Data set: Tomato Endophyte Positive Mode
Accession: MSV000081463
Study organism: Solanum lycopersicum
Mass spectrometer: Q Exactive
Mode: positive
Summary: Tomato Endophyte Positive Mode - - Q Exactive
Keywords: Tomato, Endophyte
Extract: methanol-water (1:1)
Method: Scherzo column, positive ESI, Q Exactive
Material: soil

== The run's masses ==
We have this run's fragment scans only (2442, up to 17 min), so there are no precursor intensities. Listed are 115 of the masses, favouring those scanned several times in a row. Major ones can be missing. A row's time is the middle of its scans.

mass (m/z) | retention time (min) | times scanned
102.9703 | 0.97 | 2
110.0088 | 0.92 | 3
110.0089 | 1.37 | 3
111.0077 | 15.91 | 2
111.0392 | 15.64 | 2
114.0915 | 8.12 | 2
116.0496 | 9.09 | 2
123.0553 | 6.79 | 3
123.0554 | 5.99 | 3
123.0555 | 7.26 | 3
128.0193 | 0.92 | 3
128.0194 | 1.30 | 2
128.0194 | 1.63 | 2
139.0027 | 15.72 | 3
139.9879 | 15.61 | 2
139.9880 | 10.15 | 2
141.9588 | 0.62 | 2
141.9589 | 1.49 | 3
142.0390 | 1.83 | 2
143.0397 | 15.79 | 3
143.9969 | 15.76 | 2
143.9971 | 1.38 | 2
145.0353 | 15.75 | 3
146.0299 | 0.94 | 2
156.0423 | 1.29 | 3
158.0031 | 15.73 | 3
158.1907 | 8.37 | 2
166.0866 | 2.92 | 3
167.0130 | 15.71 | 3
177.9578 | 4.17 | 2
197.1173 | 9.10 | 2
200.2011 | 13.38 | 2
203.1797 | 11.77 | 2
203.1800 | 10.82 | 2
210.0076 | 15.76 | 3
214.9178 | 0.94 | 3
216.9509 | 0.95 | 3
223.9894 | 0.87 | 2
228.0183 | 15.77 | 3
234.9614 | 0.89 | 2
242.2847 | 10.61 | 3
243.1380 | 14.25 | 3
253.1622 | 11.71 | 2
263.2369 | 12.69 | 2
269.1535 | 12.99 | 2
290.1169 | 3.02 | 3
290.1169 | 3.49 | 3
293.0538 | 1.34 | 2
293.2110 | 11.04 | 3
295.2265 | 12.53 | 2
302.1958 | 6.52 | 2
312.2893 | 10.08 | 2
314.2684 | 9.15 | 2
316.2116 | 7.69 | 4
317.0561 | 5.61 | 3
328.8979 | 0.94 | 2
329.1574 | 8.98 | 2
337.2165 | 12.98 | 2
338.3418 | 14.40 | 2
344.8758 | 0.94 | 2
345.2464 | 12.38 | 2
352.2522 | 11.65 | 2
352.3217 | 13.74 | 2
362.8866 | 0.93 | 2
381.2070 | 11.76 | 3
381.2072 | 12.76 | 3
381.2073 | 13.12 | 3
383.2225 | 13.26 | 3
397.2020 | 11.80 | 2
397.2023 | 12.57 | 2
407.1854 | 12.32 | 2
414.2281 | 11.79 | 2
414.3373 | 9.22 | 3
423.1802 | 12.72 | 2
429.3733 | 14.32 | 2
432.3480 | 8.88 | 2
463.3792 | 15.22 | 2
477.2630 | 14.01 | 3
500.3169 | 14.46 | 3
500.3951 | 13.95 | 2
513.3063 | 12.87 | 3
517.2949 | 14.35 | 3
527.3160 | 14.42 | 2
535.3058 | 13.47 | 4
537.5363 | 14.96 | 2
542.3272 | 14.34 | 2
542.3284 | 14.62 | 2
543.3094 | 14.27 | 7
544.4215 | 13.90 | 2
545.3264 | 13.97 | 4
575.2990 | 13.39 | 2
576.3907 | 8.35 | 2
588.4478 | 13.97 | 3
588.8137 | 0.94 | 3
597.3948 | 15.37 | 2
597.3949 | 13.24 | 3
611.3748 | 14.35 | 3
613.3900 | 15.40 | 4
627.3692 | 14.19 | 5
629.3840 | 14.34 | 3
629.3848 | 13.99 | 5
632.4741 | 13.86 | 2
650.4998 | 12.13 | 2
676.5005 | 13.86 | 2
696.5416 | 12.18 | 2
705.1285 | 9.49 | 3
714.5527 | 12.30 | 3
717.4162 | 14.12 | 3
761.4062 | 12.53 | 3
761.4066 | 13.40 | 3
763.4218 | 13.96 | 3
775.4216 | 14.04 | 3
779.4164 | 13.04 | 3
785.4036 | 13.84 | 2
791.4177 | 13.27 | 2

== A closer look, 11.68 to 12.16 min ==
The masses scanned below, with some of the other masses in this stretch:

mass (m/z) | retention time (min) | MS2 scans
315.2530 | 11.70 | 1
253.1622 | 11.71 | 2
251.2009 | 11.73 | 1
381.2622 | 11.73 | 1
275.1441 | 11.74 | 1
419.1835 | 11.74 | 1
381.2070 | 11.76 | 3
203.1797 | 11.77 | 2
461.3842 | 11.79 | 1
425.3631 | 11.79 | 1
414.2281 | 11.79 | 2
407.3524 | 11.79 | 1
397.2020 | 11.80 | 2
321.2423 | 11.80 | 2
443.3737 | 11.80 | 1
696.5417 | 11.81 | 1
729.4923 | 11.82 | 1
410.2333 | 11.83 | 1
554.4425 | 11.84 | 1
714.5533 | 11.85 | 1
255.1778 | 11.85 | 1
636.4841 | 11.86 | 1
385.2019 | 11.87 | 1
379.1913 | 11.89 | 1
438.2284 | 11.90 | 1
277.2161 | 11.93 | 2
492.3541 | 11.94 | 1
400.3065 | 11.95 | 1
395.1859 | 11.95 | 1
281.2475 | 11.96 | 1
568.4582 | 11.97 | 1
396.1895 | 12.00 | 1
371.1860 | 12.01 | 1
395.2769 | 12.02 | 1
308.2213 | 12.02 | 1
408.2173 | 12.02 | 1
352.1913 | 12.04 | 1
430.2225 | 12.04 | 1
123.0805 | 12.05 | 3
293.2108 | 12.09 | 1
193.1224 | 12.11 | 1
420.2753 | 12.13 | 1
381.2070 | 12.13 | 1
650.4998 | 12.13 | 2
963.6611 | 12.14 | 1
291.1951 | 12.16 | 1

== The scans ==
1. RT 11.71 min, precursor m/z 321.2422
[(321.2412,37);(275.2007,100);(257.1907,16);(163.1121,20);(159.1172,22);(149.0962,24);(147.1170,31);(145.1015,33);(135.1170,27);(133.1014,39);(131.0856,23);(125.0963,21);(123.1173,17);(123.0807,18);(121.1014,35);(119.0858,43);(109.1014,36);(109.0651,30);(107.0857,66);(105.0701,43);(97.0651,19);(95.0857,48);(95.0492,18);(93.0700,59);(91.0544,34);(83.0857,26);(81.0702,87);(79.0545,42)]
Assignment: A weak lead: FA 18:4;O ethyl ester, C20H32O3, [M+H]+.
Assigned peaks: 321.2412 precursor; 275.2007 C18H27O2+ loss of C2H6O; 257.1907 C18H25O+; 163.1121 C11H15O+ loss of C9H18O2; 159.1172 C12H15+ loss of C8H18O3; 149.0962 C10H13O+ loss of C10H20O2; 147.1170 C11H15+ loss of C9H18O3; 145.1015 C11H13+ loss of C9H20O3; 135.1170 C10H15+ loss of C10H18O3; 133.1014 C10H13+ loss of C10H20O3; 131.0856 C10H11+ loss of C10H22O3; 125.0963 C8H13O+ loss of C12H20O2; 123.1173 C9H15+ loss of C11H18O3; 123.0807 C8H11O+ loss of C12H22O2; 121.1014 C9H13+; 119.0858 C9H11+; 109.1014 C8H13+; 109.0651 C7H9O+; 107.0857 C8H11+; 105.0701 C8H9+; 97.0651 C6H9O+; 95.0857 C7H11+; 95.0492 C6H7O+; 93.0700 C7H9+; 91.0544 C7H7+; 83.0857 C6H11+; 81.0702 C6H9+; 79.0545 C6H7+

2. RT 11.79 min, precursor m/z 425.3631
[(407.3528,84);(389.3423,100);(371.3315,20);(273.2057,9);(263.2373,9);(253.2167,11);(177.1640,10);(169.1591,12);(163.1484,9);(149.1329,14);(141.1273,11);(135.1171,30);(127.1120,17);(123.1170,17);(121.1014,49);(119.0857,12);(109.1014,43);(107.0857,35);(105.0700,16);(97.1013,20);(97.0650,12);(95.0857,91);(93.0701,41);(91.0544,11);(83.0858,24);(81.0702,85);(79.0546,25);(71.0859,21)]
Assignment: Composition C26H49O4+; not identified further. Class: Fatty Acyls.
Assigned peaks: 407.3528 C26H47O3+ loss of H2O; 389.3423 C26H45O2+ loss of 2 H2O; 371.3315 C26H43O+ loss of 3 H2O; 273.2057 C15H29O4+ loss of C11H20; 263.2373 C18H31O+ loss of C8H18O3; 253.2167 C16H29O2+ loss of C10H20O2; 177.1640 C13H21+; 169.1591 C11H21O+; 163.1484 C12H19+; 149.1329 C11H17+; 141.1273 C9H17O+; 135.1171 C10H15+; 127.1120 C8H15O+; 123.1170 C9H15+; 121.1014 C9H13+; 119.0857 C9H11+; 109.1014 C8H13+; 107.0857 C8H11+; 105.0700 C8H9+; 97.1013 C7H13+; 97.0650 C6H9O+; 95.0857 C7H11+; 93.0701 C7H9+; 91.0544 C7H7+; 83.0858 C6H11+; 81.0702 C6H9+; 79.0546 C6H7+; 71.0859 C5H11+

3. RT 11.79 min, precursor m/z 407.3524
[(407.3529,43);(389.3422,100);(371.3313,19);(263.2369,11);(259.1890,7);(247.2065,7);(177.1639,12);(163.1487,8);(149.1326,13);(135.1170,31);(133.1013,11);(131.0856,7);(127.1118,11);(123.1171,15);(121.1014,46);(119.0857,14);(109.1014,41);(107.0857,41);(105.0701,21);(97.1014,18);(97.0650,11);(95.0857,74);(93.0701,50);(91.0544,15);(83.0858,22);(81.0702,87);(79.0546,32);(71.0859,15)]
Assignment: Composition C26H47O3+; not identified further.
Assigned peaks: 407.3529 precursor; 389.3422 C26H45O2+ loss of H2O; 371.3313 C26H43O+ loss of 2 H2O; 263.2369 C18H31O+ loss of C8H16O2; 247.2065 C17H27O+ loss of C9H20O2; 177.1639 C13H21+; 163.1487 C12H19+; 149.1326 C11H17+; 135.1170 C10H15+; 133.1013 C10H13+; 131.0856 C10H11+; 127.1118 C8H15O+; 123.1171 C9H15+; 121.1014 C9H13+; 119.0857 C9H11+; 109.1014 C8H13+; 107.0857 C8H11+; 105.0701 C8H9+; 97.1014 C7H13+; 97.0650 C6H9O+; 95.0857 C7H11+; 93.0701 C7H9+; 91.0544 C7H7+; 83.0858 C6H11+; 81.0702 C6H9+; 79.0546 C6H7+; 71.0859 C5H11+

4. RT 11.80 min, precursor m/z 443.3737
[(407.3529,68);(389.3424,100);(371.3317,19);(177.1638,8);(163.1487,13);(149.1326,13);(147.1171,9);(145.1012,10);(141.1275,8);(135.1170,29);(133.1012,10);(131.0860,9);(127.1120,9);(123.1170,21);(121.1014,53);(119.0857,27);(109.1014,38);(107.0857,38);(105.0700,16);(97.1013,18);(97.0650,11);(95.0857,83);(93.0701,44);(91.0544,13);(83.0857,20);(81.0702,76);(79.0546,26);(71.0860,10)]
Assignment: Tentative composition C26H51O5+.
Assigned peaks: 407.3529 C26H47O3+ loss of 2 H2O; 389.3424 C26H45O2+ loss of 3 H2O; 371.3317 C26H43O+; 177.1638 C13H21+; 163.1487 C12H19+; 149.1326 C11H17+; 147.1171 C11H15+; 145.1012 C11H13+; 141.1275 C9H17O+; 135.1170 C10H15+; 133.1012 C10H13+; 131.0860 C10H11+; 127.1120 C8H15O+; 123.1170 C9H15+; 121.1014 C9H13+; 119.0857 C9H11+; 109.1014 C8H13+; 107.0857 C8H11+; 105.0700 C8H9+; 97.1013 C7H13+; 97.0650 C6H9O+; 95.0857 C7H11+; 93.0701 C7H9+; 91.0544 C7H7+; 83.0857 C6H11+; 81.0702 C6H9+; 79.0546 C6H7+; 71.0860 C5H11+

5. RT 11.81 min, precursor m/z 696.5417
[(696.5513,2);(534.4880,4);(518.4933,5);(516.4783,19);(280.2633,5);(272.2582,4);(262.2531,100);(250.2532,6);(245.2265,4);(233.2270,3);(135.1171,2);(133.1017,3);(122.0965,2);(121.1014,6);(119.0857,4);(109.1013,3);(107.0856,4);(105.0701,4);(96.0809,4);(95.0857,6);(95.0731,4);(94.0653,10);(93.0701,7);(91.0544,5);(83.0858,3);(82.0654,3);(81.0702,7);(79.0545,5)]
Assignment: A weak lead: HexCer 34:3;O2, C40H73NO8, [M+H]+.
Assigned peaks: 518.4933 C34H64NO2+ loss of C6H10O6; 516.4783 C34H62NO2+ loss of C6H12O6; 280.2633 C18H34NO+; 262.2531 C18H32N+; 250.2532 C17H32N+; 245.2265 C18H29+; 121.1014 C9H13+; 119.0857 C9H11+; 107.0856 C8H11+; 105.0701 C8H9+; 95.0857 C7H11+; 94.0653 C6H8N+; 93.0701 C7H9+; 91.0544 C7H7+; 81.0702 C6H9+; 79.0545 C6H7+

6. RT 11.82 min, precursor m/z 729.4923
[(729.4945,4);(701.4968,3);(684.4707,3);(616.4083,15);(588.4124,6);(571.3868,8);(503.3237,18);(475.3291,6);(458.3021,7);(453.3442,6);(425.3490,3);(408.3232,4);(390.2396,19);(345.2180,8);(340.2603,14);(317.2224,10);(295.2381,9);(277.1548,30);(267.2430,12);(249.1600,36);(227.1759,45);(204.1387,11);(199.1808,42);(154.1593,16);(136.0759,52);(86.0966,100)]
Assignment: C39H65N6O7+; most likely C39H64N6O7 as [M+H]+. No structure assigned. Class: Carboxylic acids and derivatives.
Assigned peaks: 729.4945 precursor; 616.4083 C33H54N5O6+ loss of C6H11NO; 588.4124 C32H54N5O5+ loss of C7H11NO2; 571.3868 C32H51N4O5+ loss of C7H14N2O2; 503.3237 C27H43N4O5+; 475.3291 C26H43N4O4+; 458.3021 C26H40N3O4+; 453.3442 C24H45N4O4+; 390.2396 C21H32N3O4+; 345.2180 C20H29N2O3+; 340.2603 C18H34N3O3+; 317.2224 C19H29N2O2+; 295.2381 C17H31N2O2+; 277.1548 C15H21N2O3+; 267.2430 C16H31N2O+; 249.1600 C14H21N2O2+; 227.1759 C12H23N2O2+; 204.1387 C13H18NO+; 199.1808 C11H23N2O+; 154.1593 C10H20N+; 136.0759 C8H10NO+; 86.0966 C5H12N+

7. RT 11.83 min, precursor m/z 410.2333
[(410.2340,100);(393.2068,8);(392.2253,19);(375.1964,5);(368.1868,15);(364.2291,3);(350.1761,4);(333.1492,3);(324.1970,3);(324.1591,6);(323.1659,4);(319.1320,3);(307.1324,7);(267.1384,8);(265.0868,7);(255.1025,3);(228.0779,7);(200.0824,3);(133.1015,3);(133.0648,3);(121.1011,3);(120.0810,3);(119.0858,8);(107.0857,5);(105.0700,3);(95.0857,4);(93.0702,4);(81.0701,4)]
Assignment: Tentative composition C25H32NO4+.
Assigned peaks: 410.2340 precursor; 393.2068 C25H29O4+ loss of NH3; 375.1964 C25H27O3+ loss of H2O + NH3; 368.1868 C22H26NO4+ loss of C3H6; 364.2291 C24H30NO2+ loss of CH2O2; 350.1761 C22H24NO3+ loss of C3H8O; 333.1492 C22H21O3+; 324.1970 C21H26NO2+ loss of C4H6O2; 324.1591 C20H22NO3+ loss of C5H10O; 323.1659 C21H23O3+ loss of C4H9NO; 307.1324 C20H19O3+ loss of C5H13NO; 267.1384 C18H19O2+ loss of C7H13NO2; 265.0868 C17H13O3+ loss of C8H19NO; 255.1025 C16H15O3+ loss of C9H17NO; 228.0779 C14H12O3+•; 133.1015 C10H13+; 133.0648 C9H9O+; 121.1011 C9H13+; 120.0810 C8H10N+; 119.0858 C9H11+; 107.0857 C8H11+; 105.0700 C8H9+; 95.0857 C7H11+; 93.0702 C7H9+; 81.0701 C6H9+

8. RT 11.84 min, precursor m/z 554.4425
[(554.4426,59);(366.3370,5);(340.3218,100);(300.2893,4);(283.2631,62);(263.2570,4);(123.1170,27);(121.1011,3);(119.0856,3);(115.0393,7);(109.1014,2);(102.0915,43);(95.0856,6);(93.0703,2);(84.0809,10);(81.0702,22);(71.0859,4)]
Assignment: Composition C32H60NO6+; not identified further. Class: Fatty Acyls.
Assigned peaks: 554.4426 precursor; 366.3370 C23H44NO2+ loss of C9H16O4; 340.3218 C21H42NO2+; 283.2631 C18H35O2+; 123.1170 C9H15+; 115.0393 C5H7O3+; 102.0915 C5H12NO+; 95.0856 C7H11+; 84.0809 C5H10N+; 81.0702 C6H9+

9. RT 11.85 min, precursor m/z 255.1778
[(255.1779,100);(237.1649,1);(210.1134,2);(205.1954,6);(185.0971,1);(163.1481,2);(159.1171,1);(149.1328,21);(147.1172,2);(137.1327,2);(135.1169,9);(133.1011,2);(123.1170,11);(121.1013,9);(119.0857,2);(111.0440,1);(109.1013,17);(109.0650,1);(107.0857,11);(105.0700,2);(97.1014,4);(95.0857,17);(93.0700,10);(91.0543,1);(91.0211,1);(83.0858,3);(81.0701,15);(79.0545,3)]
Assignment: Tentative composition C15H27OS+. This scan alone may not settle the call.
Assigned peaks: 255.1779 precursor; 205.1954 C15H25+ loss of H2OS; 163.1481 C12H19+ loss of C3H8OS; 159.1171 C12H15+; 149.1328 C11H17+ loss of C4H10OS; 147.1172 C11H15+; 137.1327 C10H17+ loss of C5H10OS; 135.1169 C10H15+ loss of C5H12OS; 133.1011 C10H13+; 123.1170 C9H15+ loss of C6H12OS; 121.1013 C9H13+ loss of C6H14OS; 119.0857 C9H11+; 109.1013 C8H13+ loss of C7H14OS; 109.0650 C7H9O+ loss of C8H18S; 107.0857 C8H11+ loss of C7H16OS; 105.0700 C8H9+; 97.1014 C7H13+ loss of C8H14OS; 95.0857 C7H11+ loss of C8H16OS; 93.0700 C7H9+ loss of C8H18OS; 91.0543 C7H7+; 91.0211 C3H7OS+ loss of C12H20; 83.0858 C6H11+ loss of C9H16OS; 81.0701 C6H9+ loss of C9H18OS; 79.0545 C6H7+ loss of C9H20OS

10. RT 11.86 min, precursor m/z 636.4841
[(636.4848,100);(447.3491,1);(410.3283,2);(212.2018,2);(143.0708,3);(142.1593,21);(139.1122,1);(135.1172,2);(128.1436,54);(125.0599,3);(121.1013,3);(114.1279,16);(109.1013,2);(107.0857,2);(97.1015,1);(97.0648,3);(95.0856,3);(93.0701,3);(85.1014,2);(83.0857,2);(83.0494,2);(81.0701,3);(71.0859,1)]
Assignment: Candidate ion formulas, none certain: C37H66NO7+ 0.83. Assuming C37H66NO7+: peaks explained: 143.0708 C7H11O3+, 142.1593 C9H20N+, 128.1436 C8H18N+, 125.0599 C7H9O2+, 121.1013 C9H13+, 114.1279 C7H16N+, 97.0648 C6H9O+, 95.0856 C7H11+, 93.0701 C7H9+, 81.0701 C6H9+.

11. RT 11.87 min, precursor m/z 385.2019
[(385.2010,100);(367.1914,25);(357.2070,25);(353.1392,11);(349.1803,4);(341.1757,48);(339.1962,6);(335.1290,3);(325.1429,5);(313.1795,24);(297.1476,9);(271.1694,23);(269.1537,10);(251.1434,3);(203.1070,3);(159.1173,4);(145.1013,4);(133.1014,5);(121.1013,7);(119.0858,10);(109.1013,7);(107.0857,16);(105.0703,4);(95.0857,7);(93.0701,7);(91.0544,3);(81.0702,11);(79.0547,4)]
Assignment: The ion is best explained as C23H29O5+.
Assigned peaks: 385.2010 precursor; 367.1914 C23H27O4+ loss of H2O; 357.2070 C22H29O4+ loss of CO; 349.1803 C23H25O3+ loss of 2 H2O; 341.1757 C21H25O4+ loss of C2H4O; 339.1962 C22H27O3+ loss of CH2O2; 325.1429 C20H21O4+ loss of C3H8O; 313.1795 C20H25O3+ loss of C3H4O2; 297.1476 C19H21O3+ loss of C4H8O2; 271.1694 C18H23O2+ loss of C5H6O3; 269.1537 C18H21O2+ loss of C5H8O3; 251.1434 C18H19O+ loss of C5H10O4; 203.1070 C13H15O2+ loss of C10H14O3; 159.1173 C12H15+; 145.1013 C11H13+; 133.1014 C10H13+; 121.1013 C9H13+; 119.0858 C9H11+; 109.1013 C8H13+; 107.0857 C8H11+; 105.0703 C8H9+; 95.0857 C7H11+; 93.0701 C7H9+; 91.0544 C7H7+; 81.0702 C6H9+; 79.0547 C6H7+

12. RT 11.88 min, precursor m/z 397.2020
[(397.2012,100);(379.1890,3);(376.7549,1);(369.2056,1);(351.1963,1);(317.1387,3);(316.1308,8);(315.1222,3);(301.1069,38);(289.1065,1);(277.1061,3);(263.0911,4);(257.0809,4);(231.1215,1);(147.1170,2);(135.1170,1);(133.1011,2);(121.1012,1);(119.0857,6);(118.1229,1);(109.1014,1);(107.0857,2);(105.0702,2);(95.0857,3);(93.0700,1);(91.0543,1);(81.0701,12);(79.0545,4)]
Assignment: Tentative composition C24H29O5+.
Assigned peaks: 397.2012 precursor; 317.1387 C18H21O5+ loss of C6H8; 316.1308 C18H20O5+•; 315.1222 C18H19O5+ loss of C6H10; 301.1069 C17H17O5+ loss of C7H12; 277.1061 C15H17O5+ loss of C9H12; 263.0911 C14H15O5+ loss of C10H14; 257.0809 C15H13O4+ loss of C9H16O; 147.1170 C11H15+; 133.1011 C10H13+; 119.0857 C9H11+; 107.0857 C8H11+; 105.0702 C8H9+; 95.0857 C7H11+; 81.0701 C6H9+; 79.0545 C6H7+

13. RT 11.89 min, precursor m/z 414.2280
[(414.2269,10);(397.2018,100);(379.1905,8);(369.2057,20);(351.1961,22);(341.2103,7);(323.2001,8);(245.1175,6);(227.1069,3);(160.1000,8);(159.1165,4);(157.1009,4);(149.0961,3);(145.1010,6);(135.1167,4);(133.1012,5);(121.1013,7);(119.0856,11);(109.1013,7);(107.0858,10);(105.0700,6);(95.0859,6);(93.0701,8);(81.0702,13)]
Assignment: Tentative composition C24H32NO5+.
Assigned peaks: 414.2269 precursor; 397.2018 C24H29O5+ loss of NH3; 379.1905 C24H27O4+ loss of H2O + NH3; 369.2057 C23H29O4+ loss of CH3NO; 351.1961 C23H27O3+ loss of CH5NO2; 341.2103 C22H29O3+ loss of C2H3NO2; 323.2001 C22H27O2+ loss of C2H5NO3; 245.1175 C15H17O3+ loss of C9H15NO2; 159.1165 C12H15+; 145.1010 C11H13+; 133.1012 C10H13+; 121.1013 C9H13+; 119.0856 C9H11+; 109.1013 C8H13+; 107.0858 C8H11+; 105.0700 C8H9+; 95.0859 C7H11+; 93.0701 C7H9+; 81.0702 C6H9+

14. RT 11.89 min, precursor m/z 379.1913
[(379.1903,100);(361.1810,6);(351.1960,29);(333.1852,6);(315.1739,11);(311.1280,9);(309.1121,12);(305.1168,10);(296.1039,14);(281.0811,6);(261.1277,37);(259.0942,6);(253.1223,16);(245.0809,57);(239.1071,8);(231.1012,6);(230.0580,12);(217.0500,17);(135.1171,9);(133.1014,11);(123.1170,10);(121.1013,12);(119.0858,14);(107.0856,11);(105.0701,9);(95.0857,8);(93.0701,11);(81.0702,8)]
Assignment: Tentative composition C24H27O4+. This ion alone may not settle the call.
Assigned peaks: 379.1903 precursor; 361.1810 C24H25O3+ loss of H2O; 351.1960 C23H27O3+ loss of CO; 333.1852 C23H25O2+ loss of CH2O2; 315.1739 C23H23O+ loss of CH2O2 + H2O; 311.1280 C19H19O4+ loss of C5H8; 309.1121 C19H17O4+ loss of C5H10; 305.1168 C20H17O3+ loss of C4H10O; 296.1039 C18H16O4+•; 281.0811 C17H13O4+ loss of C7H14; 261.1277 C19H17O+ loss of C5H10O3; 253.1223 C17H17O2+ loss of C7H10O2; 245.0809 C14H13O4+ loss of C10H14; 239.1071 C16H15O2+ loss of C8H12O2; 231.1012 C14H15O3+ loss of C10H12O; 230.0580 C13H10O4+•; 217.0500 C12H9O4+ loss of C12H18; 135.1171 C10H15+; 133.1014 C10H13+; 123.1170 C9H15+; 121.1013 C9H13+; 119.0858 C9H11+; 107.0856 C8H11+; 105.0701 C8H9+; 95.0857 C7H11+; 93.0701 C7H9+; 81.0702 C6H9+

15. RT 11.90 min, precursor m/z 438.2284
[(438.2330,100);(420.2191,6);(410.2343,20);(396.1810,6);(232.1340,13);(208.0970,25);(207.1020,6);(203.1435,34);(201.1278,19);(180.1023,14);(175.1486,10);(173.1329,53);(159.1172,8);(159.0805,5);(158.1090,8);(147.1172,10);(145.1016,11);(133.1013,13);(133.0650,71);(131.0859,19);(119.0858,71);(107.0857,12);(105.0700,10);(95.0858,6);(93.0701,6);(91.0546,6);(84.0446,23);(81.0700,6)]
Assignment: Neutral losses: CO to 410.2343. Candidate ion formulas, none certain: C26H32NO5+ 0.82; C21H37NNaO5S+ 0.13. If right, neutral C26H31NO5, [M+H]+. Assuming C26H32NO5+: assigned ions: 420.2191 C26H30NO4+, 410.2343 C25H32NO4+, 396.1810 C23H26NO5+, 232.1340 C14H18NO2+, 208.0970 C11H14NO3+, 207.1020 C12H15O3+, 203.1435 C14H19O+, 201.1278 C14H17O+, 180.1023 C10H14NO2+, 175.1486 C13H19+, 173.1329 C13H17+, 159.1172 C12H15+, 159.0805 C11H11O+, 147.1172 C11H15+, 145.1016 C11H13+, 133.1013 C10H13+, 133.0650 C9H9O+, 131.0859 C10H11+, 119.0858 C9H11+, 107.0857 C8H11+, 105.0700 C8H9+, 95.0858 C7H11+, 93.0701 C7H9+, 91.0546 C7H7+, 84.0446 C4H6NO+, 81.0700 C6H9+.

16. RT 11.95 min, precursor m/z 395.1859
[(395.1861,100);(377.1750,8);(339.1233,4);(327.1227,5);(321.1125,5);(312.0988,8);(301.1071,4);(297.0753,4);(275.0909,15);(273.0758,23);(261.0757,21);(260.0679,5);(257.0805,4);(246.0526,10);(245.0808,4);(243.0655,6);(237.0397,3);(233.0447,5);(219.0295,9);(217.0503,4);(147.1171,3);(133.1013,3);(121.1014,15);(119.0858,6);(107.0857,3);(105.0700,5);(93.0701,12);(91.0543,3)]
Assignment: Precursor ion composition C24H27O5+; no structure assigned.
Assigned peaks: 395.1861 precursor; 377.1750 C24H25O4+ loss of H2O; 339.1233 C20H19O5+ loss of C4H8; 327.1227 C19H19O5+ loss of C5H8; 321.1125 C20H17O4+ loss of C4H10O; 312.0988 C18H16O5+•; 301.1071 C17H17O5+ loss of C7H10; 297.0753 C17H13O5+ loss of C7H14; 275.0909 C15H15O5+ loss of C9H12; 273.0758 C15H13O5+ loss of C9H14; 261.0757 C14H13O5+ loss of C10H14; 260.0679 C14H12O5+•; 257.0805 C15H13O4+ loss of C9H14O; 246.0526 C13H10O5+•; 245.0808 C14H13O4+ loss of C10H14O; 243.0655 C14H11O4+ loss of C10H16O; 233.0447 C12H9O5+ loss of C12H18; 219.0295 C11H7O5+ loss of C13H20; 217.0503 C12H9O4+ loss of C12H18O; 147.1171 C11H15+; 133.1013 C10H13+; 121.1014 C9H13+; 119.0858 C9H11+; 107.0857 C8H11+; 105.0700 C8H9+; 93.0701 C7H9+; 91.0543 C7H7+

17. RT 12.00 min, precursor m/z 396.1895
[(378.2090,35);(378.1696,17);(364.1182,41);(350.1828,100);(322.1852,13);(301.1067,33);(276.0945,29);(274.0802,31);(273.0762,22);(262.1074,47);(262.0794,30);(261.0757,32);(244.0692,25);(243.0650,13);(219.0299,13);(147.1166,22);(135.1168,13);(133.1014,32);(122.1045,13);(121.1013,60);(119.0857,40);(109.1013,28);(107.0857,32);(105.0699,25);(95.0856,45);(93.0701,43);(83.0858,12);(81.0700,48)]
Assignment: Small ions: 147.1166 C11H15+, 135.1168 C10H15+, 133.1014 C10H13+, 121.1013 C9H13+, 119.0857 C9H11+, 109.1013 C8H13+, 107.0857 C8H11+, 105.0699 C8H9+, 95.0856 C7H11+, 93.0701 C7H9+, 83.0858 C6H11+, 81.0700 C6H9+.

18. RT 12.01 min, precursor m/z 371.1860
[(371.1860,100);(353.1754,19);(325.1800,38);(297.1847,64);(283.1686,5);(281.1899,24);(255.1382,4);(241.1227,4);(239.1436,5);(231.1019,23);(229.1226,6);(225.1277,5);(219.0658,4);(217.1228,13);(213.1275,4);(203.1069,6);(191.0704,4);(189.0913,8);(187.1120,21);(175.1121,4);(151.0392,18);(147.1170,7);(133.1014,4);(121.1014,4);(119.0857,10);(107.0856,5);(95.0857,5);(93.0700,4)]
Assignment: Tentative composition C22H27O5+.
Assigned peaks: 371.1860 precursor; 353.1754 C22H25O4+ loss of H2O; 325.1800 C21H25O3+ loss of CH2O2; 297.1847 C20H25O2+ loss of C2H2O3; 283.1686 C19H23O2+ loss of C3H4O3; 281.1899 C20H25O+ loss of C2H2O4; 255.1382 C17H19O2+ loss of C5H8O3; 241.1227 C16H17O2+ loss of C6H10O3; 239.1436 C17H19O+ loss of C5H8O4; 231.1019 C14H15O3+ loss of C8H12O2; 229.1226 C15H17O2+ loss of C7H10O3; 225.1277 C16H17O+ loss of C6H10O4; 219.0658 C12H11O4+ loss of C10H16O; 217.1228 C14H17O2+ loss of C8H10O3; 213.1275 C15H17O+ loss of C7H10O4; 203.1069 C13H15O2+ loss of C9H12O3; 191.0704 C11H11O3+ loss of C11H16O2; 189.0913 C12H13O2+ loss of C10H14O3; 187.1120 C13H15O+ loss of C9H12O4; 175.1121 C12H15O+ loss of C10H12O4; 151.0392 C8H7O3+; 147.1170 C11H15+; 133.1014 C10H13+; 121.1014 C9H13+; 119.0857 C9H11+; 107.0856 C8H11+; 95.0857 C7H11+; 93.0700 C7H9+

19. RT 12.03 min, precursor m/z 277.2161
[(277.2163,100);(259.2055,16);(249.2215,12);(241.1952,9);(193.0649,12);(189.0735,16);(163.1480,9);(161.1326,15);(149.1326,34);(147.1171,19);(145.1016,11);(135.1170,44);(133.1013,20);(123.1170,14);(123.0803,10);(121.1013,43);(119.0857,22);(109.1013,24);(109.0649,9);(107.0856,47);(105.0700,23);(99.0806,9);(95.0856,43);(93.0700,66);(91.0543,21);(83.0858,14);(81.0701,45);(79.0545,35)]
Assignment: Composition C18H29O2+; not identified further.
Assigned peaks: 277.2163 precursor; 259.2055 C18H27O+ loss of H2O; 249.2215 C17H29O+ loss of CO; 241.1952 C18H25+ loss of 2 H2O; 163.1480 C12H19+ loss of C6H10O2; 161.1326 C12H17+ loss of C6H12O2; 149.1326 C11H17+ loss of C7H12O2; 147.1171 C11H15+ loss of C7H14O2; 145.1016 C11H13+ loss of C7H16O2; 135.1170 C10H15+ loss of C8H14O2; 133.1013 C10H13+ loss of C8H16O2; 123.1170 C9H15+ loss of C9H14O2; 123.0803 C8H11O+ loss of C10H18O; 121.1013 C9H13+ loss of C9H16O2; 119.0857 C9H11+ loss of C9H18O2; 109.1013 C8H13+ loss of C10H16O2; 109.0649 C7H9O+ loss of C11H20O; 107.0856 C8H11+ loss of C10H18O2; 105.0700 C8H9+ loss of C10H20O2; 99.0806 C6H11O+ loss of C12H18O; 95.0856 C7H11+ loss of C11H18O2; 93.0700 C7H9+ loss of C11H20O2; 91.0543 C7H7+ loss of C11H22O2; 83.0858 C6H11+ loss of C12H18O2; 81.0701 C6H9+ loss of C12H20O2; 79.0545 C6H7+ loss of C12H22O2

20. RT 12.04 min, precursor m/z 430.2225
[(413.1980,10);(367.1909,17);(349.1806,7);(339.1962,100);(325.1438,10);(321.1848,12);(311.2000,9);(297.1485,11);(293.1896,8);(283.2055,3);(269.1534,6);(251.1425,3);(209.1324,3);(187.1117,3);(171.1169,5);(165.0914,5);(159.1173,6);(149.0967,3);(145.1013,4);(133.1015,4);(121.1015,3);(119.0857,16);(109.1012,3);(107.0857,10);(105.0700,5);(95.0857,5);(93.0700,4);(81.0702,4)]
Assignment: C24H32NO6+; most likely C24H28O6 as [M+NH4]+. No structure assigned.
Assigned peaks: 413.1980 C24H29O6+ loss of NH3; 367.1909 C23H27O4+ loss of CH5NO2; 349.1806 C23H25O3+; 339.1962 C22H27O3+ loss of C2H5NO3; 325.1438 C20H21O4+ loss of C4H11NO2; 321.1848 C22H25O2+ loss of C2H7NO4; 311.2000 C21H27O2+ loss of C3H5NO4; 297.1485 C19H21O3+ loss of C5H11NO3; 293.1896 C21H25O+ loss of C3H7NO5; 269.1534 C18H21O2+ loss of C6H11NO4; 171.1169 C13H15+; 165.0914 C10H13O2+; 159.1173 C12H15+; 119.0857 C9H11+; 107.0857 C8H11+; 105.0700 C8H9+; 95.0857 C7H11+

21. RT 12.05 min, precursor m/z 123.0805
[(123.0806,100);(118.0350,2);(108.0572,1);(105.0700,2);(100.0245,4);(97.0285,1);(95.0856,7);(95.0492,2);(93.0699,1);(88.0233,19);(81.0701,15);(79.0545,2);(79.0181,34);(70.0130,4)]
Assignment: C8H11O+; most likely C8H10O as [M+H]+. No structure assigned.
Chance of each structure for C8H10O [M+H]+: 13% 4-Ethylphenol, CCc1ccc(O)cc1; 5% 1-Phenylethanol, CC(O)c1ccccc1; 4% 2-Methylbenzyl alcohol, Cc1ccccc1CO; 3% 2,6-Xylenol, Cc1cccc(C)c1O; 75% other
Assigned peaks: 123.0806 precursor; 105.0700 C8H9+ loss of H2O; 95.0856 C7H11+ loss of CO; 95.0492 C6H7O+ loss of C2H4; 81.0701 C6H9+ loss of C2H2O; 79.0545 C6H7+ loss of C2H4O; 79.0181 C5H3O+ loss of C3H8

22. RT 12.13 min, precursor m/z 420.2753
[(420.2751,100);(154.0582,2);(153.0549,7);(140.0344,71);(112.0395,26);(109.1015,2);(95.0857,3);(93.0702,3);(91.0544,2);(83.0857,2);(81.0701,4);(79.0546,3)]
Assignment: Composition C24H38NO5+; not identified further.
Assigned peaks: 420.2751 precursor; 153.0549 C8H9O3+; 140.0344 C6H6NO3+; 112.0395 C5H6NO2+; 95.0857 C7H11+; 81.0701 C6H9+

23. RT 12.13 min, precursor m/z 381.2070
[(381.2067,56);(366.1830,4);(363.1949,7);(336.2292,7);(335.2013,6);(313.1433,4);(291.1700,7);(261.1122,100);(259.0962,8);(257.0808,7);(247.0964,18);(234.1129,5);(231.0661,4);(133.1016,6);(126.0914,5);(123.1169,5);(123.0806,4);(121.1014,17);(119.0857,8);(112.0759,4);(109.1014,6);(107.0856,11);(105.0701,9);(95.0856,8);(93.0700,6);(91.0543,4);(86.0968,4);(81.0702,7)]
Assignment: The ion is best explained as C24H29O4+.
Assigned peaks: 381.2067 precursor; 363.1949 C24H27O3+ loss of H2O; 335.2013 C23H27O2+ loss of CH2O2; 261.1122 C15H17O4+ loss of C9H12; 259.0962 C15H15O4+ loss of C9H14; 257.0808 C15H13O4+ loss of C9H16; 247.0964 C14H15O4+ loss of C10H14; 231.0661 C13H11O4+ loss of C11H18; 133.1016 C10H13+; 123.1169 C9H15+; 123.0806 C8H11O+; 121.1014 C9H13+; 119.0857 C9H11+; 109.1014 C8H13+; 107.0856 C8H11+; 105.0701 C8H9+; 95.0856 C7H11+; 93.0700 C7H9+; 91.0543 C7H7+; 81.0702 C6H9+

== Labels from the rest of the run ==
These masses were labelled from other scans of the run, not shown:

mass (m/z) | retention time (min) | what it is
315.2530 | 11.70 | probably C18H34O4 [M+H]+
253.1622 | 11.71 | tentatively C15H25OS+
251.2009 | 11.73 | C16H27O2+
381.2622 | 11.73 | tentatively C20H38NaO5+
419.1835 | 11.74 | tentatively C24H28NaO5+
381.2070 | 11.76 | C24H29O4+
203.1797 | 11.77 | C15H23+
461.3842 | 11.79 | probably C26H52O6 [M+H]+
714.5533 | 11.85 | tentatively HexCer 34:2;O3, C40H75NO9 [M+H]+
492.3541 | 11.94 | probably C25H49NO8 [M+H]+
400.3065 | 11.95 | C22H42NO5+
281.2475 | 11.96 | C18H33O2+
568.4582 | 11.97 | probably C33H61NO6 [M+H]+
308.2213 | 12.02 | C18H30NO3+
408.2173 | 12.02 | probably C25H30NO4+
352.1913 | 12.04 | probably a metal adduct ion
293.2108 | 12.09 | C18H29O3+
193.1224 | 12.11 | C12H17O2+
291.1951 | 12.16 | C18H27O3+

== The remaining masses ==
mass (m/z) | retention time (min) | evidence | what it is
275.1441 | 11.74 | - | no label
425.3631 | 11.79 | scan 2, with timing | probably [M+H-2H2O]+ of the molecule that gives 461.3842 (C26H52O6)
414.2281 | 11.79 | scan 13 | tentatively C24H32NO5+
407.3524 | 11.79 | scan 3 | C26H47O3+
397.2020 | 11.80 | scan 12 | tentatively C24H29O5+
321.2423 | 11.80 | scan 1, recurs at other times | tentatively FA 18:4;O ethyl ester, C20H32O3 [M+H]+ (perhaps background, or a peak's tail)
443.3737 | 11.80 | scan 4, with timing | probably [M+H-H2O]+ of the molecule that gives 461.3842 (C26H52O6)
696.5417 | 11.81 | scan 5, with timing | tentatively HexCer 34:3;O2, C40H73NO8 [M+H]+, though it may just be [M+H-H2O]+ of the molecule that gives 714.5533 (tentatively HexCer 34:2;O3)
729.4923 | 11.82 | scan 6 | probably C39H64N6O7 [M+H]+
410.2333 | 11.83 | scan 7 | tentatively C25H32NO4+
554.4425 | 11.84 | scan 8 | C32H60NO6+
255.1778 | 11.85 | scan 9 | tentatively C15H27OS+
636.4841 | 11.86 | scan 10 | no label
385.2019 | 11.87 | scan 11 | C23H29O5+
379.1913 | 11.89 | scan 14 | tentatively C24H27O4+
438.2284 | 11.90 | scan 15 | no label
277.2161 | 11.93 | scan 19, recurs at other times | C18H29O2+ (perhaps background, or a peak's tail)
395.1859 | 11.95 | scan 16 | C24H27O5+
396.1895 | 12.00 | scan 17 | no label
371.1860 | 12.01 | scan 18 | tentatively C22H27O5+
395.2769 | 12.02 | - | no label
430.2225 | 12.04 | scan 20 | probably C24H28O6 [M+NH4]+
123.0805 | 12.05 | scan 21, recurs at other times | probably C8H10O [M+H]+ (perhaps background, or a peak's tail)
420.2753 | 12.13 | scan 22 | C24H38NO5+
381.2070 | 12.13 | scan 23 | C24H29O4+
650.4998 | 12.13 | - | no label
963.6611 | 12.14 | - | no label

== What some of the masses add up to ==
- At 11.79 min, 3 masses probably come from one molecule, C26H52O6: 461.3842 [M+H]+, 443.3737 [M+H-H2O]+ and 425.3631 [M+H-2H2O]+.